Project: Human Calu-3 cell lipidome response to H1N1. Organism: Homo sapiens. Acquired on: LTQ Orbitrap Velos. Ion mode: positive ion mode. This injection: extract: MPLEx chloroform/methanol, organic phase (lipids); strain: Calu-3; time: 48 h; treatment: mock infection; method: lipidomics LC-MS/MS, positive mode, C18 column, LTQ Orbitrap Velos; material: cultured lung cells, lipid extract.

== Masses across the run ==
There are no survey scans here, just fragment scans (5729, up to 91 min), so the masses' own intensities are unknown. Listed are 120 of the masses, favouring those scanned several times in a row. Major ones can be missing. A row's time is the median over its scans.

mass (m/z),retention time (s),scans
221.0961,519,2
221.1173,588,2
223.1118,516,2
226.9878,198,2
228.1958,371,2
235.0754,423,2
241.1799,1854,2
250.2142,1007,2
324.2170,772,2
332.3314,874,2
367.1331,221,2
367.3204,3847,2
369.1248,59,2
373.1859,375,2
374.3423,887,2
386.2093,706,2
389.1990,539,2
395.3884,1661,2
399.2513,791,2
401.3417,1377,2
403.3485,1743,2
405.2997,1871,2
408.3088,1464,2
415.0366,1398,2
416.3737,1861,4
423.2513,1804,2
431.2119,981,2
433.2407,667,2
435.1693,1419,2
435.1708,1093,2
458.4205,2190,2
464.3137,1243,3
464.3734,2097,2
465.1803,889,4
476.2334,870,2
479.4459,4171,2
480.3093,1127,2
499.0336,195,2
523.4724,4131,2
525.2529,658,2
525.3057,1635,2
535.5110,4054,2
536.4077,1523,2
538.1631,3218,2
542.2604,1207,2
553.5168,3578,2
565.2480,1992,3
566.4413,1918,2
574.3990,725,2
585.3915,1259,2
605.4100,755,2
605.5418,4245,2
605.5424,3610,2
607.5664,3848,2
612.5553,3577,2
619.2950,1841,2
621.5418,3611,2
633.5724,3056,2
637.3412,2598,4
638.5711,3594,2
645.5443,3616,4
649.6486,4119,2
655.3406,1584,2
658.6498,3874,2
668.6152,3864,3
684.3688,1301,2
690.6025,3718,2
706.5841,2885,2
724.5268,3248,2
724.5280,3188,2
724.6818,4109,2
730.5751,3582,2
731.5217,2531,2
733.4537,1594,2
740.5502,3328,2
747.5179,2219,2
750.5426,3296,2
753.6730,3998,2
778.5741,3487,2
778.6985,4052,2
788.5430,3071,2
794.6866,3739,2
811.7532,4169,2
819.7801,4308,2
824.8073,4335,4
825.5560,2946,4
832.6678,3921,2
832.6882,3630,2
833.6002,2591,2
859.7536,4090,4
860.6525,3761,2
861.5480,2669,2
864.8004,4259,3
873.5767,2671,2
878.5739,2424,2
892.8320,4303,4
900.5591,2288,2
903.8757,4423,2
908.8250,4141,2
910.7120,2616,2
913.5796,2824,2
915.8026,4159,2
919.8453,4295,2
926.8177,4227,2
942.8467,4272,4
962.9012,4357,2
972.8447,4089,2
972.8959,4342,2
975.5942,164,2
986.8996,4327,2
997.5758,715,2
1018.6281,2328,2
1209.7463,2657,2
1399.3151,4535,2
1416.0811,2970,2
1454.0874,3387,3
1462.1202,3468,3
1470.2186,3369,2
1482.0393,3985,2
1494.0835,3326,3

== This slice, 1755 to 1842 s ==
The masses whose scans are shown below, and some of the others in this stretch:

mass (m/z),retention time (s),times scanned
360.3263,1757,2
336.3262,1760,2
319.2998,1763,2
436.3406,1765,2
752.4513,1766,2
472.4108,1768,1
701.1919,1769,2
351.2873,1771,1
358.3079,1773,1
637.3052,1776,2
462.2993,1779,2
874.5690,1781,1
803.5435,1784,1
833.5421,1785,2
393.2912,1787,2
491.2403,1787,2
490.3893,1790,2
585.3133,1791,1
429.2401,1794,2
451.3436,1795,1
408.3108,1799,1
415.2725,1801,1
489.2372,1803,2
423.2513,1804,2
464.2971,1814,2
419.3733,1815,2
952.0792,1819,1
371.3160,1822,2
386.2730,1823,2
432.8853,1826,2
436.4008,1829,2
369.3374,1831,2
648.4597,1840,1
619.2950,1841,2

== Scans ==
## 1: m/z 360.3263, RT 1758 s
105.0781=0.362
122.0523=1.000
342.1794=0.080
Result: Composition C24H42NO+; not identified further. This scan alone may not settle the call.

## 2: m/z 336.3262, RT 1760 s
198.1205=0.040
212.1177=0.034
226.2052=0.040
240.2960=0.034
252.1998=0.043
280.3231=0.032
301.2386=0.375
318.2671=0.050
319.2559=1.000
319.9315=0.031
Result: Composition C22H42NO+; not identified further. This scan alone may not settle the call. Much of the strong signal is not assigned to this ion.

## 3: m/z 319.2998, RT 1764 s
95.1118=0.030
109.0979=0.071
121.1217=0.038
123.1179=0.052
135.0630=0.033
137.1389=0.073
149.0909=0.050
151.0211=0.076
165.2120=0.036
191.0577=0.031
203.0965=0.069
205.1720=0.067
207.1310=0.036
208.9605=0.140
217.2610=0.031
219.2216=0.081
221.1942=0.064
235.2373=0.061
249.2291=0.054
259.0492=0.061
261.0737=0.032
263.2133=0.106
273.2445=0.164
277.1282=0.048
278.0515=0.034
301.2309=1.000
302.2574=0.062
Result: Composition C22H39O+; not identified further. This scan alone may not settle the call. Much of the strong signal is not assigned to this ion.

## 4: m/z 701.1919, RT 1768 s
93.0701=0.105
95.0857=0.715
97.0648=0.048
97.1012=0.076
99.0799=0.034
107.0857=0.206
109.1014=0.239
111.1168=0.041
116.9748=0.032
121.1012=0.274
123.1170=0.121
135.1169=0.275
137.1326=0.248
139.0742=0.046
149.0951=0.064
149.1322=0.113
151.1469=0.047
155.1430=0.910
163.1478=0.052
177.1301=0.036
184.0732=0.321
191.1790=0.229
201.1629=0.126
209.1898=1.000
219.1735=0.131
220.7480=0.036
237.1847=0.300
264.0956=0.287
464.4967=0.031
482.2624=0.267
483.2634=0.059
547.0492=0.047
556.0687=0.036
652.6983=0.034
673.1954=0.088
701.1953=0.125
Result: Fragments with one fitting formula: 163.1478 C12H19+, 155.1430 C10H19O+, 149.1322 C11H17+, 137.1326 C10H17+, 135.1169 C10H15+, 123.1170 C9H15+, 121.1012 C9H13+, 109.1014 C8H13+, 107.0857 C8H11+, 97.1012 C7H13+, 95.0857 C7H11+, 93.0701 C7H9+.

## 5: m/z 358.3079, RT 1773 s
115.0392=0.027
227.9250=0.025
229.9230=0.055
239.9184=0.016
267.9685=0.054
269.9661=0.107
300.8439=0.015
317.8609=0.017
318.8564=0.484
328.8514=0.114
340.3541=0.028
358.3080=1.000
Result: Best ion formula, uncertain: C22H41NNaO+. This ion alone may not settle the call.

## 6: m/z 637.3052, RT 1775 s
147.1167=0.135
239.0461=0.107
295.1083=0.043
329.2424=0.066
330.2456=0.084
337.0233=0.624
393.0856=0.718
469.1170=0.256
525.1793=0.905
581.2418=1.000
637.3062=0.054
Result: Best ion formula, uncertain: C33H51O8P2+.
Annotated peaks:
- 147.1167 C11H15+
- 239.0461 C11H12O4P+
- 337.0233 C11H15O8P2+
- 393.0856 C15H23O8P2+
- 469.1170 C21H27O8P2+ loss of C12H24
- 525.1793 C25H35O8P2+ loss of C8H16
- 581.2418 C29H43O8P2+ loss of C4H8
- 637.3062 C33H51O8P2+ (precursor)
Possible structures for C33H50O8P2 [M+H]+ (probability):
- CC(C)(C)c1ccc(OP2(=O)OCC3(CO2)COP(=O)(Oc2ccc(C(C)(C)C)cc2C(C)(C)C)OC3)c(C(C)(C)C)c1 (28%)
- none of these (72%)

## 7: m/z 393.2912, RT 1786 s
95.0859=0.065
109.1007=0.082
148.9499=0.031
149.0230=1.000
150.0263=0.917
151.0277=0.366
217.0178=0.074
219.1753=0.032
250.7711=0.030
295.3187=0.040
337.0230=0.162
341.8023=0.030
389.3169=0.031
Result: Fragments with one fitting formula: 109.1007 C8H13+, 95.0859 C7H11+.

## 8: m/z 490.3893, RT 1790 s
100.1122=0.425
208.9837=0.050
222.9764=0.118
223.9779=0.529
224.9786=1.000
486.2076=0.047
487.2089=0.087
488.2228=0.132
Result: Best ion formula, uncertain: C30H52NO4+. This scan alone may not settle the call. Much of the strong signal is not assigned to this ion.

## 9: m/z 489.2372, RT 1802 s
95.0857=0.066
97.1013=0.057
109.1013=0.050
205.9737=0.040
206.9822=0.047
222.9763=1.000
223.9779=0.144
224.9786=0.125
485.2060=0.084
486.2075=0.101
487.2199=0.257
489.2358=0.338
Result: Fragments with one fitting formula: 97.1013 C7H13+, 95.0857 C7H11+. Ranked ion formulas (unconfirmed): C20H43O9P2+ 0.09.

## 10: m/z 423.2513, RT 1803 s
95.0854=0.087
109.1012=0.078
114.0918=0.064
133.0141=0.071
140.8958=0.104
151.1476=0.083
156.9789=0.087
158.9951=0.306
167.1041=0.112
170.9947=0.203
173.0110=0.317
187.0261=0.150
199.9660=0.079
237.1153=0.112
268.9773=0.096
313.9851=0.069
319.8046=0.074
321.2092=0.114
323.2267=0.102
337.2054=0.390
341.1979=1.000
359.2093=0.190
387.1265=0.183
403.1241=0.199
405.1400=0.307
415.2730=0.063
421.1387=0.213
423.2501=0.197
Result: Fragments with one fitting formula: 151.1476 C11H19+, 114.0918 C6H12NO+, 109.1012 C8H13+, 95.0854 C7H11+.

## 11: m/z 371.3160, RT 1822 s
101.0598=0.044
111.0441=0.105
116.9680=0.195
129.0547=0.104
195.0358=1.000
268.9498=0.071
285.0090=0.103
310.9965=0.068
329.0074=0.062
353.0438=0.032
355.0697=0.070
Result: Composition C22H43O4+; not identified further. Much of the strong signal is not assigned to this ion.

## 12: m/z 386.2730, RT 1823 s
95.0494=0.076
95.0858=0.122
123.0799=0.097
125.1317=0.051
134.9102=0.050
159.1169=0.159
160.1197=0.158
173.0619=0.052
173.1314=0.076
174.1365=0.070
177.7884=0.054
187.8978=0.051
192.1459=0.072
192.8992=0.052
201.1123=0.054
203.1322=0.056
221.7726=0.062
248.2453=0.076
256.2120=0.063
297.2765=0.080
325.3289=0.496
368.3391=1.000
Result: Fragments with one fitting formula: 159.1169 C12H15+, 125.1317 C9H17+, 95.0858 C7H11+, 95.0494 C6H7O+.

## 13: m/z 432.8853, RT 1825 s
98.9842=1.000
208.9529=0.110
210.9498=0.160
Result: Reads as inorganic or metal-containing ion.

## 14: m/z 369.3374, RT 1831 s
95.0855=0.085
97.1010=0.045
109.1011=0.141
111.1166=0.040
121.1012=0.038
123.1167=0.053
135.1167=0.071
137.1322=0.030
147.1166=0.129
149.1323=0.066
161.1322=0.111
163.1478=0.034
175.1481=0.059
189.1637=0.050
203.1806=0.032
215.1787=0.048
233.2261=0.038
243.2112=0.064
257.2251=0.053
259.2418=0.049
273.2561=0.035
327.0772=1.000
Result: Fragments with one fitting formula: 161.1322 C12H17+, 149.1323 C11H17+, 147.1166 C11H15+, 135.1167 C10H15+, 123.1167 C9H15+, 109.1011 C8H13+, 95.0855 C7H11+.

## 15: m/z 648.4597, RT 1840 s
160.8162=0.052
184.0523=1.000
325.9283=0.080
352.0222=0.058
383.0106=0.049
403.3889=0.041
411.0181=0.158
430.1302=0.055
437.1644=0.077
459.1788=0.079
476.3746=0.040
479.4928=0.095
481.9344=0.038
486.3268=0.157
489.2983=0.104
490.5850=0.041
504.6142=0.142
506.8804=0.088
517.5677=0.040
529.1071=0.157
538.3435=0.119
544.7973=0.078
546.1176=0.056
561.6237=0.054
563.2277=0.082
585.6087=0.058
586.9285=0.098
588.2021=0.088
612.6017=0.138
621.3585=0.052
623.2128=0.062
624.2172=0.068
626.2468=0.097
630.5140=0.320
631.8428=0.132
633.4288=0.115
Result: Best ion formula, uncertain: C34H67NO8P+.

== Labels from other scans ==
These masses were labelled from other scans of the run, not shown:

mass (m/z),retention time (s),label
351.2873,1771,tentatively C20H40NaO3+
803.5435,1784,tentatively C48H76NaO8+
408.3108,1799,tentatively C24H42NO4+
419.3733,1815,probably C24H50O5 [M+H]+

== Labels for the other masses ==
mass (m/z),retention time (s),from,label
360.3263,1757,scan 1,probably C24H42NO+
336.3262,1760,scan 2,probably C22H42NO+ (the spectrum may be mixed)
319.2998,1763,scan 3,probably C22H39O+ (the spectrum may be mixed)
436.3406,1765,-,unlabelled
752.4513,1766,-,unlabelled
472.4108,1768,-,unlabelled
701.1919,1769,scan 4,unlabelled
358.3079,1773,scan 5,tentatively C22H41NNaO+
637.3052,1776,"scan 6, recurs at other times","tentatively C33H51O8P2+ (perhaps background, or a peak's tail)"
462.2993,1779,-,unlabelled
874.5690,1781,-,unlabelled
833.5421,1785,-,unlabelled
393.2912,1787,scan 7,unlabelled
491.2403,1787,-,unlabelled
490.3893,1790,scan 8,tentatively C30H52NO4+ (the spectrum may be mixed)
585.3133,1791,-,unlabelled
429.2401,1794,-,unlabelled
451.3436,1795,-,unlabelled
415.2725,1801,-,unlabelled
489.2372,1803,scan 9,unlabelled
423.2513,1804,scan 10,unlabelled
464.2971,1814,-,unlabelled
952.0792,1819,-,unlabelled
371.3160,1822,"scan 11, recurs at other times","probably C22H43O4+ (the spectrum may be mixed) (perhaps background, or a peak's tail)"
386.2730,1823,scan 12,unlabelled
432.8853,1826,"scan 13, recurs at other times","probably an inorganic or metal-containing ion (perhaps background, or a peak's tail)"
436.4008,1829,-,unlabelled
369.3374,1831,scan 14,unlabelled
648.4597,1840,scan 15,tentatively C34H67NO8P+
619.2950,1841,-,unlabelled